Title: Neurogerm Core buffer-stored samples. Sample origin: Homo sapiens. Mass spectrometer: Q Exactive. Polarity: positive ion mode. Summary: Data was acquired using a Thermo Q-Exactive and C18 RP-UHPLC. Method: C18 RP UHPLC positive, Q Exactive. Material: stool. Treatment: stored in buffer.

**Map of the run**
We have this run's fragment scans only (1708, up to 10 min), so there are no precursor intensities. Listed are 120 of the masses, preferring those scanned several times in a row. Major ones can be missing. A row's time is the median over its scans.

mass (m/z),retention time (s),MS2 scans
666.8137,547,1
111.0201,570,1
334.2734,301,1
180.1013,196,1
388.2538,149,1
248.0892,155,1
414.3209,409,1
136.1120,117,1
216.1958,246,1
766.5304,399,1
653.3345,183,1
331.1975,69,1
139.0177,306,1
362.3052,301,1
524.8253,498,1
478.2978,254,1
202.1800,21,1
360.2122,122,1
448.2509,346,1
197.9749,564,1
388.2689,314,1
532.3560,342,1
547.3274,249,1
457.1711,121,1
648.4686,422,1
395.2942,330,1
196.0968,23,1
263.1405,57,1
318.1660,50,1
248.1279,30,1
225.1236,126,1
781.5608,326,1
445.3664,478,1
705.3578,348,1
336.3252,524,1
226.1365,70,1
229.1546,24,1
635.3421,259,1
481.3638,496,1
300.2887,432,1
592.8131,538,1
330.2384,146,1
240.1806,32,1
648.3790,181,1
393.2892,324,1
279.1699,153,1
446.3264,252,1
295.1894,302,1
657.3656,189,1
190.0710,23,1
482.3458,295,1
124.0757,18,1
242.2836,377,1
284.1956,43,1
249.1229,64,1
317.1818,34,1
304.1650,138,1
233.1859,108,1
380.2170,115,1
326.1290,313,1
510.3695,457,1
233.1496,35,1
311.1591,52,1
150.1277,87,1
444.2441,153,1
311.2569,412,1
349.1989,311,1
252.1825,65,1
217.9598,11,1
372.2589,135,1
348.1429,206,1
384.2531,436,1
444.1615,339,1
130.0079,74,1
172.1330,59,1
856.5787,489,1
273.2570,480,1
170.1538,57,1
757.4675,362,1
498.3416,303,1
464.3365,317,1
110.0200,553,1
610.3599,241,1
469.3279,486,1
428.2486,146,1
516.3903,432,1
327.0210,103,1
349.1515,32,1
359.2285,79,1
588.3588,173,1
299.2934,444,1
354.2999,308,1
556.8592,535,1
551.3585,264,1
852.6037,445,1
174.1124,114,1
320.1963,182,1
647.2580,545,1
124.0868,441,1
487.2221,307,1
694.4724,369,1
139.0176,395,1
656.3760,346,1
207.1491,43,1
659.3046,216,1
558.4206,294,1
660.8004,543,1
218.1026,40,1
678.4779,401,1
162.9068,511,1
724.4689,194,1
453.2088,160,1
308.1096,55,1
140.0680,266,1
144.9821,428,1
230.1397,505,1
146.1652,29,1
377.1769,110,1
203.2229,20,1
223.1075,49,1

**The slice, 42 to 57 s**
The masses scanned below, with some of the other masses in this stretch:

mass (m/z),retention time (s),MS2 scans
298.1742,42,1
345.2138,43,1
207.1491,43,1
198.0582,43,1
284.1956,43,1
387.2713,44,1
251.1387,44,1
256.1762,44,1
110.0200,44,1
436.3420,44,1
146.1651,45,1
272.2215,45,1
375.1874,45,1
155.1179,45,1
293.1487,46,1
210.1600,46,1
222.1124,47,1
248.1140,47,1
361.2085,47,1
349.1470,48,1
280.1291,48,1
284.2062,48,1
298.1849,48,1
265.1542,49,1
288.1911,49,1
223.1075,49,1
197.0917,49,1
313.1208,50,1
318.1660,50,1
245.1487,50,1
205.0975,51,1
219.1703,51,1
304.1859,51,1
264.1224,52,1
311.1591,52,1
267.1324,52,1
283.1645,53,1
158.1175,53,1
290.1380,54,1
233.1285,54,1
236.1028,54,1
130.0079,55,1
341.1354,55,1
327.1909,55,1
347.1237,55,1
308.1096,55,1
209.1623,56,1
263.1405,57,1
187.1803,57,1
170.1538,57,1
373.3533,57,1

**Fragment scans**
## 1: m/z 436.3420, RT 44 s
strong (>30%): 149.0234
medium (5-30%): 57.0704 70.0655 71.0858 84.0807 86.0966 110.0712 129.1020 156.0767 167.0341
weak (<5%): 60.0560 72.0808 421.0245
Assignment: Likely formula C26H42O4 ([M+NH4]+, ion C26H46NO4+).
Fragment ions:
  167.0341 C8H7O4+
  149.0234 C8H5O3+
  71.0858 C5H11+
  57.0704 C4H9+

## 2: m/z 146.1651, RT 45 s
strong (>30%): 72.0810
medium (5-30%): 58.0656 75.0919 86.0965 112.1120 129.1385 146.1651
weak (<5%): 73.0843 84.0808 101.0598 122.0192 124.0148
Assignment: Putatively spermidine (C7H19N3, [M+H]+): C(CCN)NCCCCN.
Fragment ions:
  146.1651 C7H20N3+ precursor
  129.1385 C7H17N2+ (NH3 lost)
  75.0919 C3H11N2+ (C4H9N lost)
  72.0810 C4H10N+ from *CCCCN
  58.0656 C3H8N+ (C4H12N2 lost)

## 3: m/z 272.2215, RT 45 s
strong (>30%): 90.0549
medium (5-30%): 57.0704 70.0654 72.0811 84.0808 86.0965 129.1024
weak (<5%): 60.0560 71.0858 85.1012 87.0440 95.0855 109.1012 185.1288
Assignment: Likely formula C15H29NO3 ([M+H]+, ion C15H30NO3+). Likely class: Carboxylic acids and derivatives.
Possible structures for C15H29NO3 [M+H]+ (probability):
  2-(dodecanoylamino)propanoic acid, CCCCCCCCCCCC(=O)NC(C)C(=O)O, p=0.21
  N-Dodecanoyl-N-methylglycine, CCCCCCCCCCCC(=O)N(C)CC(=O)O, p=0.05
  not listed, p=0.74
Fragment ions:
  95.0855 C7H11+
  90.0549 C3H8NO2+
  86.0965 C5H12N+
  84.0808 C5H10N+
  72.0811 C4H10N+
  70.0654 C4H8N+
  57.0704 C4H9+

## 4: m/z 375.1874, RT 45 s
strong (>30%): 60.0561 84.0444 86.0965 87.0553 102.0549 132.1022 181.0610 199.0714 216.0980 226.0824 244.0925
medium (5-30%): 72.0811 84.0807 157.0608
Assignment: Likely formula C15H26N4O7 ([M+H]+, ion C15H27N4O7+).
Possible structures for C15H26N4O7 [M+H]+ (probability):
  Asn-Glu-Ile, CCC(C)C(NC(=O)C(CCC(=O)O)NC(=O)C(N)CC(N)=O)C(=O)O, p=0.09
  Asn-Glu-Leu, CC(C)CC(NC(=O)C(CCC(=O)O)NC(=O)C(N)CC(N)=O)C(=O)O, p=0.06
  not listed, p=0.85
Fragment ions:
  244.0925 C9H14N3O5+
  226.0824 C9H12N3O4+
  216.0980 C8H14N3O4+
  199.0714 C8H11N2O4+
  181.0610 C8H9N2O3+
  157.0608 C6H9N2O3+
  132.1022 C6H14NO2+
  102.0549 C4H8NO2+
  87.0553 C3H7N2O+
  86.0965 C5H12N+
  84.0807 C5H10N+
  84.0444 C4H6NO+
  72.0811 C4H10N+

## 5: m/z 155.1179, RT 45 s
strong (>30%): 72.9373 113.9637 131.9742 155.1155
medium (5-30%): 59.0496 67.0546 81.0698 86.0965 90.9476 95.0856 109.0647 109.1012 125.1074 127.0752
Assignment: Ion formula probably C8H15N2O+. This spectrum alone may not be enough to confirm it.

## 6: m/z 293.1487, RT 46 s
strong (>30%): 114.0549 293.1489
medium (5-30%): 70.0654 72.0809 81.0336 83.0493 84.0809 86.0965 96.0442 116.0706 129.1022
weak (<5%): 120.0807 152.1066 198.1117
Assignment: Ion formula probably C15H21N2O4+. This spectrum alone may not be enough to confirm it.
Fragment ions:
  293.1489 C15H21N2O4+ precursor
  198.1117 C10H16NO3+ (C5H5NO lost)
  152.1066 C9H14NO+
  129.1022 C6H13N2O+
  120.0807 C8H10N+
  116.0706 C5H10NO2+
  114.0549 C5H8NO2+
  96.0442 C5H6NO+
  86.0965 C5H12N+
  84.0809 C5H10N+
  83.0493 C5H7O+
  81.0336 C5H5O+
  72.0809 C4H10N+
  70.0654 C4H8N+

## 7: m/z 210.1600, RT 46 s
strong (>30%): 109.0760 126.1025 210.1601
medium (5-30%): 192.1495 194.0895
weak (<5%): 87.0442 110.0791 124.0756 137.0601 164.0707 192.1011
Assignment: Likely formula C11H19N3O ([M+H]+, ion C11H20N3O+).
Fragment ions:
  210.1601 C11H20N3O+ precursor
  192.1495 C11H18N3+ (H2O lost)
  126.1025 C6H12N3+ (C5H8O lost)
  124.0756 C7H10NO+ (C4H10N2 lost)
  109.0760 C6H9N2+

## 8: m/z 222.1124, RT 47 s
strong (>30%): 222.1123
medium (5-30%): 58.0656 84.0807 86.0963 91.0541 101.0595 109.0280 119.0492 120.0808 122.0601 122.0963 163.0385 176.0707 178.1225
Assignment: Likely formula C12H15NO3 ([M+H]+, ion C12H16NO3+).
Fragment ions:
  222.1123 C12H16NO3+ precursor
  178.1225 C11H16NO+ (CO2 lost)
  176.0707 C10H10NO2+ (C2H6O lost)
  163.0385 C9H7O3+ (C3H9N lost)
  122.0963 C8H12N+
  122.0601 C7H8NO+
  120.0808 C8H10N+
  119.0492 C8H7O+
  109.0280 C6H5O2+
  101.0595 C5H9O2+
  91.0541 C7H7+
  86.0963 C5H12N+
  84.0807 C5H10N+
  58.0656 C3H8N+

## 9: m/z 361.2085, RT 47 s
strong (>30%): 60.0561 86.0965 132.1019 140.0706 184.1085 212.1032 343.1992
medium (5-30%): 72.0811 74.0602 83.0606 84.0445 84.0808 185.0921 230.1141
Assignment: Tentatively Gln-Thr-Leu, CC(C)CC(NC(=O)C(NC(=O)C(N)CCC(N)=O)C(C)O)C(=O)O or a related isomer (C15H28N4O6, [M+H]+).
Possible structures for C15H28N4O6 [M+H]+ (probability):
  Gln-Thr-Leu, CC(C)CC(NC(=O)C(NC(=O)C(N)CCC(N)=O)C(C)O)C(=O)O, p=0.30
  Gln-Thr-Ile, CCC(C)C(NC(=O)C(NC(=O)C(N)CCC(N)=O)C(C)O)C(=O)O, p=0.11
  not listed, p=0.59
Fragment ions:
  343.1992 C15H27N4O5+ (H2O lost)
  230.1141 C9H16N3O4+
  212.1032 C9H14N3O3+
  185.0921 C8H13N2O3+
  184.1085 C8H14N3O2+
  140.0706 C7H10NO2+
  132.1019 C6H14NO2+
  86.0965 C5H12N+
  84.0808 C5H10N+
  84.0445 C4H6NO+
  83.0606 C4H7N2+
  74.0602 C3H8NO+
  72.0811 C4H10N+

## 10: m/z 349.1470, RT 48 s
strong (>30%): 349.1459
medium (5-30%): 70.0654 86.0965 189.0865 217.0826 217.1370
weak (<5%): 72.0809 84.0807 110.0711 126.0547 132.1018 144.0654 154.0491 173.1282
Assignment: By mass alone: 144.0654 C6H10NO3+, 110.0711 C5H8N3+, 86.0965 C5H12N+, 84.0807 C5H10N+, 72.0809 C4H10N+, 70.0654 C4H8N+.

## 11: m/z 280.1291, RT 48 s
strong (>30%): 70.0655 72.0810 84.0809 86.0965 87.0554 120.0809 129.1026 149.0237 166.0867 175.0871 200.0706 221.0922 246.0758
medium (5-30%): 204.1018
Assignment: [M+H]+ of C13H17N3O4. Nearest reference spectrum asparaginyl-phenylalanine, NC(=O)CC(N)C(=O)NC(Cc1ccccc1)C(=O)O; the fit is partial, so an isomer is as likely.
Fragment ions:
  221.0922 C11H13N2O3+ (C2H5NO lost)
  200.0706 C12H10NO2+
  175.0871 C10H11N2O+
  166.0867 C9H12NO2+
  149.0237 C8H5O3+
  120.0809 C8H10N+
  87.0554 C3H7N2O+
  86.0965 C5H12N+
  84.0809 C5H10N+
  72.0810 C4H10N+
  70.0655 C4H8N+

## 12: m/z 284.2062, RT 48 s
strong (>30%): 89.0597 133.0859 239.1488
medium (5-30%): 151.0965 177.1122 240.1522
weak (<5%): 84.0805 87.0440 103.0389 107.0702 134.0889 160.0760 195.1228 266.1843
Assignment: [M+NH4]+ of C12H26O6; best candidate, uncertain: 3,6,9,12,15-Pentaoxaheptadecan-1-ol, CCOCCOCCOCCOCCOCCO. Likely class: Organooxygen compounds.
Possible structures for C12H26O6 [M+NH4]+ (probability):
  3,6,9,12,15-Pentaoxaheptadecan-1-ol, CCOCCOCCOCCOCCOCCO, p=0.55
  not listed, p=0.45
Fragment ions:
  239.1488 C10H23O6+ (C2H7N lost)
  195.1228 C8H19O5+ (C4H11NO lost)
  151.0965 C6H15O4+
  133.0859 C6H13O3+
  103.0389 C4H7O3+
  89.0597 C4H9O2+

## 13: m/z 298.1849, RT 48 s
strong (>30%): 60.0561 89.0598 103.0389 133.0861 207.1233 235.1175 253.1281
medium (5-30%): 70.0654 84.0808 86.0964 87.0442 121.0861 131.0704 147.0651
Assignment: Ion formula probably C12H28NO7+. This scan alone may not settle the call.
Fragment ions:
  253.1281 C10H21O7+ (C2H7N lost)
  235.1175 C10H19O6+
  207.1233 C9H19O5+ (C3H9NO2 lost)
  147.0651 C6H11O4+
  133.0861 C6H13O3+
  131.0704 C6H11O3+
  121.0861 C5H13O3+
  103.0389 C4H7O3+
  89.0598 C4H9O2+
  87.0442 C4H7O2+

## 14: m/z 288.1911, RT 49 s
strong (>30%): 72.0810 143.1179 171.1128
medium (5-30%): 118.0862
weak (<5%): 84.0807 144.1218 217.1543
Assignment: [M+H]+ of C13H25N3O4; probably Ala-Val-Val, CC(N)C(=O)NC(C(=O)NC(C(=O)O)C(C)C)C(C)C or a near isomer. Likely class: Polypeptides.
Fragment ions:
  171.1128 C8H15N2O2+
  143.1179 C7H15N2O+
  118.0862 C5H12NO2+
  72.0810 C4H10N+

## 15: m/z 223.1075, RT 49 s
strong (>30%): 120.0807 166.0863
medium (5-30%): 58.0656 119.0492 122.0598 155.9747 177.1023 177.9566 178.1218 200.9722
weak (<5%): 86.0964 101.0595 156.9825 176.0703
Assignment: Level 3: C11H14N2O3 | [M+H]+ | Glycyl-L-phenylalanine or isomer | N(C(=O)CN)C(Cc1ccccc1)C(=O)O.
Fragment ions:
  177.1023 C10H13N2O+ (CH2O2 lost)
  176.0703 C10H10NO2+ (CH5NO lost)
  166.0863 C9H12NO2+ (C2H3NO lost)
  120.0807 C8H10N+
  119.0492 C8H7O+
  101.0595 C5H9O2+
  86.0964 C5H12N+
  58.0656 C3H8N+

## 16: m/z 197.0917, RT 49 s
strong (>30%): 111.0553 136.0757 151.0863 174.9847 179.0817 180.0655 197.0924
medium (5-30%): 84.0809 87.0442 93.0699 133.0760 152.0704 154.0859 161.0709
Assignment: Composition C9H13N2O3+; not identified further.
Fragment ions:
  197.0924 C9H13N2O3+ precursor
  180.0655 C9H10NO3+ (NH3 lost)
  179.0817 C9H11N2O2+ (H2O lost)
  161.0709 C9H9N2O+ (2 H2O lost)
  154.0859 C8H12NO2+ (HNCO lost)
  152.0704 C8H10NO2+ (CH3NO lost)
  151.0863 C8H11N2O+ (CH2O2 lost)
  136.0757 C8H10NO+ (CH3NO2 lost)
  133.0760 C8H9N2+ (CH2O2 + H2O lost)
  111.0553 C5H7N2O+ (C4H6O2 lost)
  93.0699 C7H9+
  87.0442 C4H7O2+
  84.0809 C5H10N+

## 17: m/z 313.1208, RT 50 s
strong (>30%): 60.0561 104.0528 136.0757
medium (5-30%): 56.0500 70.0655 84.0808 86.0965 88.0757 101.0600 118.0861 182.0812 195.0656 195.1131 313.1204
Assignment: Tentatively Methionyl-tyrosine, CSCCC(N)C(=O)NC(Cc1ccc(O)cc1)C(=O)O or a related isomer (C14H20N2O4S, [M+H]+). Likely class: Carboxylic acids and derivatives.
Fragment ions:
  313.1204 C14H21N2O4S+ precursor
  195.1131 C10H15N2O2+
  195.0656 C10H11O4+
  182.0812 C9H12NO3+
  136.0757 C8H10NO+
  118.0861 C5H12NO2+
  104.0528 C4H10NS+
  101.0600 C5H9O2+
  88.0757 C4H10NO+
  86.0965 C5H12N+
  84.0808 C5H10N+
  70.0655 C4H8N+
  56.0500 C3H6N+

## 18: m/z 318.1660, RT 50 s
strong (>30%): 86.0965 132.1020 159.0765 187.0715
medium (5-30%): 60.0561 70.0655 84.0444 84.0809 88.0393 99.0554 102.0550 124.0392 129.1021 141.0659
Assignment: Tentatively Gly-Glu-Leu, CC(C)CC(NC(=O)C(CCC(=O)O)NC(=O)CN)C(=O)O or a related isomer (C13H23N3O6, [M+H]+). Likely class: Carboxylic acids and derivatives.
Possible structures for C13H23N3O6 [M+H]+ (probability):
  Gly-Glu-Leu, CC(C)CC(NC(=O)C(CCC(=O)O)NC(=O)CN)C(=O)O, p=0.33
  Gly-Glu-Ile, CCC(C)C(NC(=O)C(CCC(=O)O)NC(=O)CN)C(=O)O, p=0.09
  not listed, p=0.58
Fragment ions:
  187.0715 C7H11N2O4+
  159.0765 C6H11N2O3+
  141.0659 C6H9N2O2+
  132.1020 C6H14NO2+
  129.1021 C6H13N2O+
  124.0392 C6H6NO2+
  102.0550 C4H8NO2+
  99.0554 C4H7N2O+
  88.0393 C3H6NO2+
  86.0965 C5H12N+
  84.0809 C5H10N+
  84.0444 C4H6NO+
  70.0655 C4H8N+

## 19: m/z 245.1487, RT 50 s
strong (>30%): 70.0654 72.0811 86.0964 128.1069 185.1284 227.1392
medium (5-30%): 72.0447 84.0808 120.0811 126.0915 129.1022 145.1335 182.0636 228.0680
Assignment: Likely formula C11H20N2O4 ([M+H]+, ion C11H21N2O4+). Likely class: Fatty Acyls.
Possible structures for C11H20N2O4 [M+H]+ (probability):
  CC(=O)NCCCCCNC(=O)CCC(=O)O (in silico), p=0.22
  not listed, p=0.78
Fragment ions:
  227.1392 C11H19N2O3+ (H2O lost)
  185.1284 C9H17N2O2+ (C2H4O2 lost)
  145.1335 C7H17N2O+
  129.1022 C6H13N2O+
  128.1069 C7H14NO+
  126.0915 C7H12NO+
  120.0811 C8H10N+
  86.0964 C5H12N+
  84.0808 C5H10N+
  72.0811 C4H10N+
  72.0447 C3H6NO+
  70.0654 C4H8N+

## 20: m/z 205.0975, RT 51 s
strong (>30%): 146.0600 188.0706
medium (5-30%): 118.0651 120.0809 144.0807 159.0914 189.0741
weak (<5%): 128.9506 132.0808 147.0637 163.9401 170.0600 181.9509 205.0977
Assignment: Putatively Tryptophan (C11H12N2O2, [M+H]+): c1cccc2c(CC(N)C(=O)O)c[nH]c12 The spectrum does not separate it from O=C(O)CNCc1c[nH]c2ccccc12.
Fragment ions:
  205.0977 C11H13N2O2+ precursor
  188.0706 C11H10NO2+ (NH3 lost)
  170.0600 C11H8NO+ (H2O + NH3 lost)
  159.0914 C10H11N2+ (CH2O2 lost)
  146.0600 C9H8NO+ (C2H5NO lost)
  144.0807 C10H10N+ (CH3NO2 lost)
  132.0808 C9H10N+ (C2H3NO2 lost)
  118.0651 C8H8N+ (C3H5NO2 lost)

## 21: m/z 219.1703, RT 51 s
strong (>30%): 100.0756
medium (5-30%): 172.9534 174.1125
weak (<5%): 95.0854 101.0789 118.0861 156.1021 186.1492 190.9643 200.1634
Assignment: Composition C10H23N2O3+; not identified further.
Fragment ions:
  174.1125 C8H16NO3+ (C2H7N lost)
  100.0756 C5H10NO+

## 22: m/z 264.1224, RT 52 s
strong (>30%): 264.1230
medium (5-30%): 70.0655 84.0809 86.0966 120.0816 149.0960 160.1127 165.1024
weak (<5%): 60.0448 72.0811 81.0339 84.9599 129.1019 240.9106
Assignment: Composition C14H18NO4+; not identified further.
Fragment ions:
  264.1230 C14H18NO4+ precursor
  160.1127 C11H14N+
  149.0960 C10H13O+
  120.0816 C8H10N+
  86.0966 C5H12N+
  84.0809 C5H10N+
  81.0339 C5H5O+
  72.0811 C4H10N+
  70.0655 C4H8N+
  60.0448 C2H6NO+

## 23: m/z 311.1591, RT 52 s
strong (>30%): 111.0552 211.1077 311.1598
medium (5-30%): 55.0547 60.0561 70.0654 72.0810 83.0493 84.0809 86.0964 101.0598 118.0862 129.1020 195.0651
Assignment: Formula candidates: C15H23N2O5+ 0.89. The first would be C15H22N2O5 as [M+H]+. Assuming C15H23N2O5+: assigned product ions: 211.1077 C10H15N2O3+, 195.0651 C10H11O4+, 129.1020 C6H13N2O+, 118.0862 C5H12NO2+, 111.0552 C5H7N2O+, 101.0598 C5H9O2+, 86.0964 C5H12N+, 84.0809 C5H10N+, 83.0493 C5H7O+, 72.0810 C4H10N+, 70.0654 C4H8N+, 55.0547 C4H7+.

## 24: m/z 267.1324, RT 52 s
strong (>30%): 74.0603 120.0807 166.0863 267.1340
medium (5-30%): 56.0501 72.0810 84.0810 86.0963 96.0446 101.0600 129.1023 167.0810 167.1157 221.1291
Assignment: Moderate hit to H-Thr-Phe-OH, CC(O)C(N)C(=O)NC(Cc1ccccc1)C(=O)O; C13H18N2O4 as [M+H]+. The formula is firmer than the structure. Belongs to Organic acids and derivatives > Carboxylic acids and derivatives.
Fragment ions:
  267.1340 C13H19N2O4+ precursor
  221.1291 C12H17N2O2+ (CH2O2 lost)
  166.0863 C9H12NO2+
  129.1023 C6H13N2O+
  120.0807 C8H10N+
  96.0446 C5H6NO+
  86.0963 C5H12N+
  84.0810 C5H10N+
  74.0603 C3H8NO+
  72.0810 C4H10N+
  56.0501 C3H6N+

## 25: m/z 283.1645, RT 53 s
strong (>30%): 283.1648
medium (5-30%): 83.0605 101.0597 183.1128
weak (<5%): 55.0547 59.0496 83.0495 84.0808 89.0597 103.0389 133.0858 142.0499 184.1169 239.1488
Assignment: Ion formula probably C14H23N2O4+. This scan alone may not settle the call.
Fragment ions:
  283.1648 C14H23N2O4+ precursor
  183.1128 C9H15N2O2+
  142.0499 C6H8NO3+
  101.0597 C5H9O2+
  83.0605 C4H7N2+
  83.0495 C5H7O+
  55.0547 C4H7+

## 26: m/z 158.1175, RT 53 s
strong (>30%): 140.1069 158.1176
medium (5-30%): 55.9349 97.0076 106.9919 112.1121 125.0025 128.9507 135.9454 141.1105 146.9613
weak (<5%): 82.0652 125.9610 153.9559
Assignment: Composition C8H16NO2+; not identified further.
Fragment ions:
  158.1176 C8H16NO2+ precursor
  140.1069 C8H14NO+ (H2O lost)
  112.1121 C7H14N+ (CH2O2 lost)

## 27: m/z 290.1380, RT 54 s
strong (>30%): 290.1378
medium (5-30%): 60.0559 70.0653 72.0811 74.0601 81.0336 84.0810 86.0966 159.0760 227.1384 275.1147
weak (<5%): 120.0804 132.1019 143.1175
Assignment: Ion formula probably C16H20NO4+.
Fragment ions:
  290.1378 C16H20NO4+ precursor
  275.1147 C15H17NO4+•
  132.1019 C6H14NO2+
  120.0804 C8H10N+
  86.0966 C5H12N+
  84.0810 C5H10N+
  81.0336 C5H5O+
  74.0601 C3H8NO+
  72.0811 C4H10N+
  70.0653 C4H8N+

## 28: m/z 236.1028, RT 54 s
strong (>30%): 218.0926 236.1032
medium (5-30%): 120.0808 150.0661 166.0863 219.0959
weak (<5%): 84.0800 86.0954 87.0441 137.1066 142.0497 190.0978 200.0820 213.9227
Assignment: Likely formula C11H13N3O3 ([M+H]+, ion C11H14N3O3+).
Possible structures for C11H13N3O3 [M+H]+ (probability):
  4-[(2-oxo-1,3-dihydrobenzimidazol-5-yl)amino]butanoic acid, O=C(O)CCCNc1ccc2[nH]c(=O)[nH]c2c1, p=0.49
  not listed, p=0.51
Fragment ions:
  236.1032 C11H14N3O3+ precursor
  218.0926 C11H12N3O2+ (H2O lost)
  166.0863 C9H12NO2+ (C2H2N2O lost)
  150.0661 C7H8N3O+ (C4H6O2 lost)
  142.0497 C6H8NO3+ (C5H6N2 lost)
  120.0808 C8H10N+
  87.0441 C4H7O2+

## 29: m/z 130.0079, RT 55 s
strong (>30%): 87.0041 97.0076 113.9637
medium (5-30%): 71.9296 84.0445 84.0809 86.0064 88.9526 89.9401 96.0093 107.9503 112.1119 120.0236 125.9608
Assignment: Unknown.

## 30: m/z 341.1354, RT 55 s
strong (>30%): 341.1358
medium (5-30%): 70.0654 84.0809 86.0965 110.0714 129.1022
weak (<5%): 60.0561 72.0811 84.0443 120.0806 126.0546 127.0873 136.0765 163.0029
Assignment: By mass alone: 136.0765 C8H10NO+, 129.1022 C6H13N2O+, 127.0873 C6H11N2O+, 120.0806 C8H10N+, 86.0965 C5H12N+, 84.0809 C5H10N+, 84.0443 C4H6NO+, 72.0811 C4H10N+, 70.0654 C4H8N+. Formula candidates: C16H17N6O3+ 0.40.

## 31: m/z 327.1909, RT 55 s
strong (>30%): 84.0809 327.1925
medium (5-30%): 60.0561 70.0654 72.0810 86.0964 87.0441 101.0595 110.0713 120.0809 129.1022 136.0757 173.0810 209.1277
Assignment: By mass alone: 136.0757 C8H10NO+, 129.1022 C6H13N2O+, 120.0809 C8H10N+, 110.0713 C5H8N3+, 87.0441 C4H7O2+, 86.0964 C5H12N+, 84.0809 C5H10N+, 72.0810 C4H10N+, 70.0654 C4H8N+. Formula candidates: C16H27N2O5+ 0.22.

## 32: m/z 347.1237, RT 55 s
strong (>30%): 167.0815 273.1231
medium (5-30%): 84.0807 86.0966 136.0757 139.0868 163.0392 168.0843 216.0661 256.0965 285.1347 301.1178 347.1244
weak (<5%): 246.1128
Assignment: Likely formula C17H18N2O6 ([M+H]+, ion C17H19N2O6+).
Fragment ions:
  347.1244 C17H19N2O6+ precursor
  301.1178 C16H17N2O4+ (CH2O2 lost)
  273.1231 C15H17N2O3+ (C2H2O3 lost)
  256.0965 C15H14NO3+ (C2H5NO3 lost)
  246.1128 C14H16NO3+
  216.0661 C12H10NO3+
  167.0815 C8H11N2O2+
  163.0392 C9H7O3+
  139.0868 C7H11N2O+
  136.0757 C8H10NO+
  86.0966 C5H12N+
  84.0807 C5H10N+

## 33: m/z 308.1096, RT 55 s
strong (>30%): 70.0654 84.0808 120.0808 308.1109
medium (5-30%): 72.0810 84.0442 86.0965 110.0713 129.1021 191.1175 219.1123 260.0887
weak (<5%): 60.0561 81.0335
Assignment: Ion formula probably C13H19NNaO6+. This ion alone may not settle the call.
Fragment ions:
  308.1109 C13H19NNaO6+ precursor
  260.0887 C12H15NNaO4+ (CH4O2 lost)
  120.0808 C8H10N+
  86.0965 C5H12N+
  84.0808 C5H10N+
  84.0442 C4H6NO+
  81.0335 C5H5O+
  72.0810 C4H10N+
  70.0654 C4H8N+

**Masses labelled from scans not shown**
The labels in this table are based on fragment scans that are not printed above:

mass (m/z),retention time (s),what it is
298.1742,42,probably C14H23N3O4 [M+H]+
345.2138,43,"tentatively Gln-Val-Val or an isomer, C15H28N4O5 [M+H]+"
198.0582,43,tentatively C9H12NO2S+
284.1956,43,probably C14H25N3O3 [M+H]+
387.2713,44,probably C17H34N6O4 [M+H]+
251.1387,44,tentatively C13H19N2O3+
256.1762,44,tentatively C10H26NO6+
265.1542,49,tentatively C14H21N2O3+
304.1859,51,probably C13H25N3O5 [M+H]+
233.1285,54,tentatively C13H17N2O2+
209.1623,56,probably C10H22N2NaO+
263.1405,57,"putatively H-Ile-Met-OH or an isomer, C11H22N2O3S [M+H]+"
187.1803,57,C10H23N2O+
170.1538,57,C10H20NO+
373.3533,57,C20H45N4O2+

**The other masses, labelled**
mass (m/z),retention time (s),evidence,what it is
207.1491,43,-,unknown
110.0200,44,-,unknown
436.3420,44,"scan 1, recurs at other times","probably C26H42O4 [M+NH4]+ (perhaps background, or a peak's tail)"
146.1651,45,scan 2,"putatively spermidine, C7H19N3 [M+H]+"
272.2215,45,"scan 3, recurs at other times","probably C15H29NO3 [M+H]+ (perhaps background, or a peak's tail)"
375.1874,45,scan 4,probably C15H26N4O7 [M+H]+
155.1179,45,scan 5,tentatively C8H15N2O+
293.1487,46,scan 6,tentatively C15H21N2O4+
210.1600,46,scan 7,probably C11H19N3O [M+H]+
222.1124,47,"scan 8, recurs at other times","probably C12H15NO3 [M+H]+ (perhaps background, or a peak's tail)"
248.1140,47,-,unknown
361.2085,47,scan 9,"tentatively Gln-Thr-Leu or an isomer, C15H28N4O6 [M+H]+"
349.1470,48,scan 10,unknown
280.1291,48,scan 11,"tentatively asparaginyl-phenylalanine or an isomer, C13H17N3O4 [M+H]+"
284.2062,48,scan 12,"tentatively 3,6,9,12,15-Pentaoxaheptadecan-1-ol, C12H26O6 [M+NH4]+, usually a lab contaminant"
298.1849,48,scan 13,tentatively C12H28NO7+
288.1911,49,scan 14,"likely Ala-Val-Val or an isomer, C13H25N3O4 [M+H]+"
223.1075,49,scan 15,"tentatively Glycyl-L-phenylalanine or an isomer, C11H14N2O3 [M+H]+"
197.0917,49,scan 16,C9H13N2O3+
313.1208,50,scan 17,"tentatively Methionyl-tyrosine or an isomer, C14H20N2O4S [M+H]+"
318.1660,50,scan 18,"tentatively Gly-Glu-Leu or an isomer, C13H23N3O6 [M+H]+"
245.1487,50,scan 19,probably C11H20N2O4 [M+H]+
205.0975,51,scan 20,"putatively Tryptophan or an isomer, C11H12N2O2 [M+H]+"
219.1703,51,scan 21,C10H23N2O3+
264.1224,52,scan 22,C14H18NO4+
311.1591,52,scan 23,unknown
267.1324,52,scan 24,"tentatively H-Thr-Phe-OH or an isomer, C13H18N2O4 [M+H]+"
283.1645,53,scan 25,tentatively C14H23N2O4+
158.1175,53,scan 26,C8H16NO2+
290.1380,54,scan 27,tentatively C16H20NO4+
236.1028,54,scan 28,probably C11H13N3O3 [M+H]+
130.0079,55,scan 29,unknown
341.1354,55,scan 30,unknown
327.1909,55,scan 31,unknown
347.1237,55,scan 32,probably C17H18N2O6 [M+H]+
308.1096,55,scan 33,tentatively C13H19NNaO6+